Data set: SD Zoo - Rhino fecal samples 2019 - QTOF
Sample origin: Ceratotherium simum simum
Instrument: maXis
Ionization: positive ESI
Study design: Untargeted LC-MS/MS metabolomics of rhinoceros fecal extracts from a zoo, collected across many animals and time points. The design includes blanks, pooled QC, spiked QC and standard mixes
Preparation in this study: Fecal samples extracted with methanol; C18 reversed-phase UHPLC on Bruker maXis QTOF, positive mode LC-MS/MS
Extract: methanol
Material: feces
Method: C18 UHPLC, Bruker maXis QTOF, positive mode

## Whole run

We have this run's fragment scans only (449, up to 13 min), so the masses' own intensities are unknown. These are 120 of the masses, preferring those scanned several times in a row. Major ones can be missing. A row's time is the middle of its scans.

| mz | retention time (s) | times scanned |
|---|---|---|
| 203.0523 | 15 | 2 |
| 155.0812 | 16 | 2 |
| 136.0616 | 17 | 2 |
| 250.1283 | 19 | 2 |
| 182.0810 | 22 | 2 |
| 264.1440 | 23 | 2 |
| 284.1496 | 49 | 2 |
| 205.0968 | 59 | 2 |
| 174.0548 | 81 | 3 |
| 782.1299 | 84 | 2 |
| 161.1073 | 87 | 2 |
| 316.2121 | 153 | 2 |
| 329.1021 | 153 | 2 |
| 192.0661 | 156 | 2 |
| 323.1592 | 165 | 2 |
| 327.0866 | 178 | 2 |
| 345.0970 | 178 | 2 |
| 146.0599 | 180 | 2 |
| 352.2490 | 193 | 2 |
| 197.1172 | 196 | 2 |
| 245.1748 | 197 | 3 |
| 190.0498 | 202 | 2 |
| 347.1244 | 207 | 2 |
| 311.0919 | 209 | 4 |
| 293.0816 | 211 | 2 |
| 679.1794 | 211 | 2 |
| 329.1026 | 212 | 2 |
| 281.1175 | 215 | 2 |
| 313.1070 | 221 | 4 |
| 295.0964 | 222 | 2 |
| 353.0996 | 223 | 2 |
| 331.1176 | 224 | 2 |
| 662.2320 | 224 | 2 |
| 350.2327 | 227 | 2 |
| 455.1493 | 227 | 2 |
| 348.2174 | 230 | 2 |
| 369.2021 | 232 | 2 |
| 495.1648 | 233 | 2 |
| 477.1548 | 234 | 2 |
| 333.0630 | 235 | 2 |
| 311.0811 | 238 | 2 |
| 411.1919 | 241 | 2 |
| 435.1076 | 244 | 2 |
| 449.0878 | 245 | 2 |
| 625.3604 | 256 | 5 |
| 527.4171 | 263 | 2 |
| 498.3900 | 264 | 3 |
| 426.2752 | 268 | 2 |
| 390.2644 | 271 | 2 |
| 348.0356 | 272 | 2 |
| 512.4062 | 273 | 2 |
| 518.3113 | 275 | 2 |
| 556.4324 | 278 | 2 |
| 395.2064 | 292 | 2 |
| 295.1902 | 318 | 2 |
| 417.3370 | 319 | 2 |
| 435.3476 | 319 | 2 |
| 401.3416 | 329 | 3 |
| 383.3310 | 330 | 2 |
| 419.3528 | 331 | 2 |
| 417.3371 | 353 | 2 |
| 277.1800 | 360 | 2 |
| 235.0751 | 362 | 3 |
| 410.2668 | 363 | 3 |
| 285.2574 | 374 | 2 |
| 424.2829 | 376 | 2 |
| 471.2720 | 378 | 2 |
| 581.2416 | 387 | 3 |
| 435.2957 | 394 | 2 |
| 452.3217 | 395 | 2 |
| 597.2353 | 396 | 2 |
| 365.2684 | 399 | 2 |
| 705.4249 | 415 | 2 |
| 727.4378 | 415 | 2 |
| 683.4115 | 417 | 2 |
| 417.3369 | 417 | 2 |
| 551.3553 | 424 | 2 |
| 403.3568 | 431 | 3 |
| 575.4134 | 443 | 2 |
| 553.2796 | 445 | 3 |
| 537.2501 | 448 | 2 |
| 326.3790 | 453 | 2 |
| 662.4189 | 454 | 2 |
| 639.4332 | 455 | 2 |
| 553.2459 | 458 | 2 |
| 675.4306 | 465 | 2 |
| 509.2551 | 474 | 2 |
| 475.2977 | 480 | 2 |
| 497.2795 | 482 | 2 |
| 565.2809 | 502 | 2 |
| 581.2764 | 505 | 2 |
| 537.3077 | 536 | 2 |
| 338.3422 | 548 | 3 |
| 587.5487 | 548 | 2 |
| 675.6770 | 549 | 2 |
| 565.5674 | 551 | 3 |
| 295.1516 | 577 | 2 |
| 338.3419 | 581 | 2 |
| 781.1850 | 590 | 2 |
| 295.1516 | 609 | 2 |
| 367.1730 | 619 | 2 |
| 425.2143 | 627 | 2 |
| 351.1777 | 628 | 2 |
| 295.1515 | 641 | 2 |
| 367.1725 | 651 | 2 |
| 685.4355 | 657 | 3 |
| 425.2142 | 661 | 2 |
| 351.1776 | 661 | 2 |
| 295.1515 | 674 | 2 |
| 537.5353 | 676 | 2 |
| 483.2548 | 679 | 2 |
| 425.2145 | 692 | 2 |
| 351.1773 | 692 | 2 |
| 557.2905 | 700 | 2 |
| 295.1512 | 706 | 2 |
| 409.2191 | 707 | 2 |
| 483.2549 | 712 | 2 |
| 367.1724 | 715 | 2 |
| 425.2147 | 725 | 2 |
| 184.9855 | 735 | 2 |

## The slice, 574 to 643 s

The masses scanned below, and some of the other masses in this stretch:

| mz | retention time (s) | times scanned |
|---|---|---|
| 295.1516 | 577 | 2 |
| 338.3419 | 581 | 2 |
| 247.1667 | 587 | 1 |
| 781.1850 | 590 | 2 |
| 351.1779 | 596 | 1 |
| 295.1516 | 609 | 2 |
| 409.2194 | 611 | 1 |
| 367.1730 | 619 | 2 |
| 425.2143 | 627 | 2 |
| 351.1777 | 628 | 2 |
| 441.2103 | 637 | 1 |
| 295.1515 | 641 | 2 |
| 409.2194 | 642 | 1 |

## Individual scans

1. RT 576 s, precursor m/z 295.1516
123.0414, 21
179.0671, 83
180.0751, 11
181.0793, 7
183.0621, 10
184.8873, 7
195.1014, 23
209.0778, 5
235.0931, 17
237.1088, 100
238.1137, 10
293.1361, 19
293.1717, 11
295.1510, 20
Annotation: Tentative composition C14H24NaO5+.
Assigned peaks: m/z 295.1510 C14H24NaO5+ precursor | m/z 237.1088 C11H18NaO4+ (C3H6O lost) | m/z 235.0931 C11H16NaO4+ (C3H8O lost) | m/z 209.0778 C9H14NaO4+ (C5H10O lost) | m/z 195.1014 C11H15O3+ | m/z 183.0621 C7H12NaO4+ (C7H12O lost) | m/z 179.0671 C8H12NaO3+ (C6H12O2 lost) | m/z 123.0414 C5H8NaO2+ (C9H16O3 lost)
Possible structures for C14H24O5 [M+Na]+ (probability): 16% 1,2-bis[(4S)-2,2-dimethyl-1,3-dioxolan-4-yl]but-3-en-2-ol, C=CC(O)(CC1COC(C)(C)O1)C1COC(C)(C)O1 | 84% not listed

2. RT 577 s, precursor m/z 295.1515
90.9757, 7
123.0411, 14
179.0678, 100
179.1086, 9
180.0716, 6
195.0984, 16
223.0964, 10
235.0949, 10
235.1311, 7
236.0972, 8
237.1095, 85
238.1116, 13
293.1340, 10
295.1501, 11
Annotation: Tentative composition C14H24NaO5+.
Assigned peaks: m/z 295.1501 C14H24NaO5+ precursor | m/z 237.1095 C11H18NaO4+ (C3H6O lost) | m/z 235.1311 C12H20NaO3+ (C2H4O2 lost) | m/z 235.0949 C11H16NaO4+ (C3H8O lost) | m/z 195.0984 C9H16NaO3+ (C5H8O2 lost) | m/z 179.0678 C8H12NaO3+ (C6H12O2 lost) | m/z 123.0411 C5H8NaO2+ (C9H16O3 lost)
Possible structures for C14H24O5 [M+Na]+ (probability): 16% 1,2-bis[(4S)-2,2-dimethyl-1,3-dioxolan-4-yl]but-3-en-2-ol, C=CC(O)(CC1COC(C)(C)O1)C1COC(C)(C)O1 | 84% not listed

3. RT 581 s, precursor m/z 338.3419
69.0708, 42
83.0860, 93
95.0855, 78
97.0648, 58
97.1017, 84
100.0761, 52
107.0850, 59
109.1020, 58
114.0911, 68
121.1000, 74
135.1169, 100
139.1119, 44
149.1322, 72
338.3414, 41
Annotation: Likely formula C22H43NO ([M+H]+, ion C22H44NO+). Class: Fatty Acyls.
Assigned peaks: m/z 338.3414 C22H44NO+ precursor | m/z 149.1322 C11H17+ | m/z 139.1119 C9H15O+ (C13H29N lost) | m/z 135.1169 C10H15+ | m/z 114.0911 C6H12NO+ | m/z 109.1020 C8H13+ | m/z 107.0850 C8H11+ | m/z 100.0761 C5H10NO+ | m/z 97.1017 C7H13+ | m/z 97.0648 C6H9O+ | m/z 95.0855 C7H11+ | m/z 83.0860 C6H11+ | m/z 69.0708 C5H9+

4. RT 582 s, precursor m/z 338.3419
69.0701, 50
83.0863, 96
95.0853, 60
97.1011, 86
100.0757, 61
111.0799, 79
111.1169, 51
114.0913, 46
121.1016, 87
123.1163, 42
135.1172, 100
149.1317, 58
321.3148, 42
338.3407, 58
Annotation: Likely formula C22H43NO ([M+H]+, ion C22H44NO+).
Assigned peaks: m/z 338.3407 C22H44NO+ precursor | m/z 321.3148 C22H41O+ (NH3 lost) | m/z 149.1317 C11H17+ | m/z 135.1172 C10H15+ | m/z 123.1163 C9H15+ | m/z 121.1016 C9H13+ | m/z 114.0913 C6H12NO+ | m/z 111.1169 C8H15+ | m/z 111.0799 C7H11O+ | m/z 100.0757 C5H10NO+ | m/z 97.1011 C7H13+ | m/z 95.0853 C7H11+ | m/z 83.0863 C6H11+ | m/z 69.0701 C5H9+

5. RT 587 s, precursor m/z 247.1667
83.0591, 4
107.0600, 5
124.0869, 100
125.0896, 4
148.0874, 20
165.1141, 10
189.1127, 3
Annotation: Tentative composition C12H19N6+.
Assigned peaks: m/z 165.1141 C8H13N4+ (C4H6N2 lost) | m/z 148.0874 C8H10N3+ (C4H9N3 lost) | m/z 124.0869 C6H10N3+ (C6H9N3 lost) | m/z 107.0600 C6H7N2+ (C6H12N4 lost)

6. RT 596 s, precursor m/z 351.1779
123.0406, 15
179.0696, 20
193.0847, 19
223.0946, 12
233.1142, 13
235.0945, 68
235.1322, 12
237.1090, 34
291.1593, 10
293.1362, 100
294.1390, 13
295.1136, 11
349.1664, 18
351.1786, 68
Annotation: Likely formula C17H28O6 ([M+Na]+, ion C17H28NaO6+).
Assigned peaks: m/z 351.1786 C17H28NaO6+ precursor | m/z 295.1136 C13H20NaO6+ (C4H8 lost) | m/z 293.1362 C14H22NaO5+ (C3H6O lost) | m/z 291.1593 C17H23O4+ | m/z 237.1090 C11H18NaO4+ (C6H10O2 lost) | m/z 235.1322 C14H19O3+ | m/z 235.0945 C11H16NaO4+ (C6H12O2 lost) | m/z 233.1142 C12H18NaO3+ (C5H10O3 lost) | m/z 223.0946 C10H16NaO4+ (C7H12O2 lost) | m/z 193.0847 C11H13O3+ | m/z 179.0696 C10H11O3+ | m/z 123.0406 C5H8NaO2+

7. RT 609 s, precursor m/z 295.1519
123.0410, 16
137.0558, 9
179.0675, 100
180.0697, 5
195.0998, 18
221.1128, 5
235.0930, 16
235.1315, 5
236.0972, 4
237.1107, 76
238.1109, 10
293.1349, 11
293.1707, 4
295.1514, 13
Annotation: Tentative composition C14H24NaO5+.
Assigned peaks: m/z 295.1514 C14H24NaO5+ precursor | m/z 235.1315 C14H19O3+ | m/z 235.0930 C11H16NaO4+ (C3H8O lost) | m/z 195.0998 C9H16NaO3+ (C5H8O2 lost) | m/z 179.0675 C8H12NaO3+ (C6H12O2 lost) | m/z 123.0410 C5H8NaO2+ (C9H16O3 lost)
Possible structures for C14H24O5 [M+Na]+ (probability): 16% 1,2-bis[(4S)-2,2-dimethyl-1,3-dioxolan-4-yl]but-3-en-2-ol, C=CC(O)(CC1COC(C)(C)O1)C1COC(C)(C)O1 | 84% not listed

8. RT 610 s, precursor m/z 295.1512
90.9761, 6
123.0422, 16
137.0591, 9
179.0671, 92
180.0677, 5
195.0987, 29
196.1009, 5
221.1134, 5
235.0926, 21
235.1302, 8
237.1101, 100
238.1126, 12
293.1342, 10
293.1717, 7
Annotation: Tentative composition C14H24NaO5+.
Assigned peaks: m/z 237.1101 C11H18NaO4+ (C3H6O lost) | m/z 235.1302 C12H20NaO3+ (C2H4O2 lost) | m/z 235.0926 C11H16NaO4+ (C3H8O lost) | m/z 221.1134 C11H18NaO3+ (C3H6O2 lost) | m/z 195.0987 C9H16NaO3+ (C5H8O2 lost) | m/z 179.0671 C8H12NaO3+ (C6H12O2 lost) | m/z 137.0591 C8H9O2+ | m/z 123.0422 C5H8NaO2+ (C9H16O3 lost)
Possible structures for C14H24O5 [M+Na]+ (probability): 16% 1,2-bis[(4S)-2,2-dimethyl-1,3-dioxolan-4-yl]but-3-en-2-ol, C=CC(O)(CC1COC(C)(C)O1)C1COC(C)(C)O1 | 84% not listed

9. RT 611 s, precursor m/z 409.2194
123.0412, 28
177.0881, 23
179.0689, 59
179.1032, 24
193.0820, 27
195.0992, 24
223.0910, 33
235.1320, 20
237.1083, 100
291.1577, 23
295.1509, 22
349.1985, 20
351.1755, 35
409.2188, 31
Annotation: Tentative composition C20H34NaO7+. The call may need more than this one scan.
Assigned peaks: m/z 409.2188 C20H34NaO7+ precursor | m/z 351.1755 C17H28NaO6+ (C3H6O lost) | m/z 349.1985 C18H30NaO5+ (C2H4O2 lost) | m/z 295.1509 C14H24NaO5+ (C6H10O2 lost) | m/z 237.1083 C11H18NaO4+ (C9H16O3 lost) | m/z 235.1320 C14H19O3+ | m/z 195.0992 C9H16NaO3+ | m/z 179.1032 C9H16NaO2+ | m/z 177.0881 C9H14NaO2+ | m/z 123.0412 C5H8NaO2+

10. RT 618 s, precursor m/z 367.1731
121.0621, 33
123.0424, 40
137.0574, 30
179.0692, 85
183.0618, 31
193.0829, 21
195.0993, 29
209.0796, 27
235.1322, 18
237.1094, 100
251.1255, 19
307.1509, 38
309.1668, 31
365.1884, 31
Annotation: Likely formula C17H28O7 ([M+Na]+, ion C17H28NaO7+). A better scan would help confirm this.
Assigned peaks: m/z 309.1668 C15H26NaO5+ (C2H2O2 lost) | m/z 307.1509 C15H24NaO5+ (C2H4O2 lost) | m/z 251.1255 C12H20NaO4+ (C5H8O3 lost) | m/z 237.1094 C11H18NaO4+ (C6H10O3 lost) | m/z 235.1322 C14H19O3+ | m/z 209.0796 C11H13O4+ | m/z 195.0993 C9H16NaO3+ (C8H12O4 lost) | m/z 193.0829 C9H14NaO3+ (C8H14O4 lost) | m/z 183.0618 C7H12NaO4+ (C10H16O3 lost) | m/z 179.0692 C10H11O3+ | m/z 137.0574 C6H10NaO2+ | m/z 123.0424 C5H8NaO2+ | m/z 121.0621 C6H10NaO+

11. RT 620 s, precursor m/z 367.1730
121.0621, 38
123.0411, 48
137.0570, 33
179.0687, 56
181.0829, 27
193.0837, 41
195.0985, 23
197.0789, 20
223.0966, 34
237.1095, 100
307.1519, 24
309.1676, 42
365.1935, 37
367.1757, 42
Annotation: Likely formula C17H28O7 ([M+Na]+, ion C17H28NaO7+). A better scan would help confirm this.
Assigned peaks: m/z 367.1757 C17H28NaO7+ precursor | m/z 309.1676 C15H26NaO5+ (C2H2O2 lost) | m/z 307.1519 C15H24NaO5+ (C2H4O2 lost) | m/z 237.1095 C11H18NaO4+ (C6H10O3 lost) | m/z 223.0966 C12H15O4+ | m/z 197.0789 C8H14NaO4+ (C9H14O3 lost) | m/z 195.0985 C9H16NaO3+ (C8H12O4 lost) | m/z 193.0837 C9H14NaO3+ (C8H14O4 lost) | m/z 181.0829 C8H14NaO3+ (C9H14O4 lost) | m/z 137.0570 C6H10NaO2+ | m/z 123.0411 C5H8NaO2+ | m/z 121.0621 C6H10NaO+

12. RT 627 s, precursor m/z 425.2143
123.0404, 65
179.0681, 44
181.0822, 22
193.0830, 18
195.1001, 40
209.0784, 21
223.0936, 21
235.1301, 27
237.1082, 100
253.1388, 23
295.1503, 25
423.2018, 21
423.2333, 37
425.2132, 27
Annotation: Likely formula C20H34O8 ([M+Na]+, ion C20H34NaO8+).

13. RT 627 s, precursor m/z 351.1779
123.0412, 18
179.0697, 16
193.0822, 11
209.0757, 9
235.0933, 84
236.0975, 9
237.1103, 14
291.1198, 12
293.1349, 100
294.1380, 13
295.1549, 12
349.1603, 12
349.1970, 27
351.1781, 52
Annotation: Likely formula C17H28O6 ([M+Na]+, ion C17H28NaO6+).
Assigned peaks: m/z 351.1781 C17H28NaO6+ precursor | m/z 295.1549 C16H23O5+ | m/z 293.1349 C14H22NaO5+ (C3H6O lost) | m/z 291.1198 C14H20NaO5+ (C3H8O lost) | m/z 237.1103 C11H18NaO4+ (C6H10O2 lost) | m/z 235.0933 C11H16NaO4+ (C6H12O2 lost) | m/z 179.0697 C10H11O3+ | m/z 123.0412 C5H8NaO2+

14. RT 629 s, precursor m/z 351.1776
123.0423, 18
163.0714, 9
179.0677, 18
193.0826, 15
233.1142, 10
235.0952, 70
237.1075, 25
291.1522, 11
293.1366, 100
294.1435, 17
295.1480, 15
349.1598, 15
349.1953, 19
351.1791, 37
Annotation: Likely formula C17H28O6 ([M+Na]+, ion C17H28NaO6+). A better scan would help confirm this.
Assigned peaks: m/z 351.1791 C17H28NaO6+ precursor | m/z 233.1142 C12H18NaO3+ (C5H10O3 lost) | m/z 193.0826 C9H14NaO3+ (C8H14O3 lost) | m/z 179.0677 C8H12NaO3+ (C9H16O3 lost) | m/z 123.0423 C5H8NaO2+

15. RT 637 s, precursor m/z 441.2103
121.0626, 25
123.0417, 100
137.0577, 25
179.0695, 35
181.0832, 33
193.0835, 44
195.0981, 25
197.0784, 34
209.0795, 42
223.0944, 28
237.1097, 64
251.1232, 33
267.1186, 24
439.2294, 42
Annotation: Likely formula C20H34O9 ([M+Na]+, ion C20H34NaO9+). A better scan would help confirm this.
Assigned peaks: m/z 267.1186 C12H20NaO5+ (C8H14O4 lost) | m/z 237.1097 C11H18NaO4+ | m/z 223.0944 C10H16NaO4+ | m/z 209.0795 C11H13O4+ | m/z 197.0784 C8H14NaO4+ | m/z 195.0981 C9H16NaO3+ | m/z 193.0835 C9H14NaO3+ | m/z 181.0832 C8H14NaO3+ | m/z 179.0695 C10H11O3+ | m/z 137.0577 C6H10NaO2+ | m/z 123.0417 C5H8NaO2+ | m/z 121.0626 C6H10NaO+

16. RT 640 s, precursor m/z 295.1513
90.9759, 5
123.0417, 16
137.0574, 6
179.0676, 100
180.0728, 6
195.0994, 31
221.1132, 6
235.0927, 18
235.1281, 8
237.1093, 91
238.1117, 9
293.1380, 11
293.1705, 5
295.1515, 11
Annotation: Tentative composition C14H24NaO5+.
Assigned peaks: m/z 295.1515 C14H24NaO5+ precursor | m/z 237.1093 C11H18NaO4+ (C3H6O lost) | m/z 235.0927 C11H16NaO4+ (C3H8O lost) | m/z 195.0994 C9H16NaO3+ (C5H8O2 lost) | m/z 179.0676 C8H12NaO3+ (C6H12O2 lost) | m/z 137.0574 C6H10NaO2+ (C8H14O3 lost) | m/z 123.0417 C5H8NaO2+ (C9H16O3 lost)
Possible structures for C14H24O5 [M+Na]+ (probability): 16% 1,2-bis[(4S)-2,2-dimethyl-1,3-dioxolan-4-yl]but-3-en-2-ol, C=CC(O)(CC1COC(C)(C)O1)C1COC(C)(C)O1 | 84% not listed

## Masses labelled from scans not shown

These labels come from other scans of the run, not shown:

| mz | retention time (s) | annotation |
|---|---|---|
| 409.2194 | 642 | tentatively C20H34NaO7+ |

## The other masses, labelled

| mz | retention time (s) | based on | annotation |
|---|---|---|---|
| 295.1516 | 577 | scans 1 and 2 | tentatively C14H24NaO5+ |
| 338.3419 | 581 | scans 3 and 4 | probably C22H43NO [M+H]+ |
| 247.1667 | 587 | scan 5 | tentatively C12H19N6+ |
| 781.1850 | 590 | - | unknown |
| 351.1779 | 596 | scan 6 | probably C17H28O6 [M+Na]+ |
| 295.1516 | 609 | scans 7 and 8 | tentatively C14H24NaO5+ |
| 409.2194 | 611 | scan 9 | tentatively C20H34NaO7+ |
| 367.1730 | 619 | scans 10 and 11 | probably C17H28O7 [M+Na]+ |
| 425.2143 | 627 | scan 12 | probably C20H34O8 [M+Na]+ |
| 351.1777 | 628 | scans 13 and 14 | probably C17H28O6 [M+Na]+ |
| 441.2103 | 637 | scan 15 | probably C20H34O9 [M+Na]+ |
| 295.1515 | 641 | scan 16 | tentatively C14H24NaO5+ |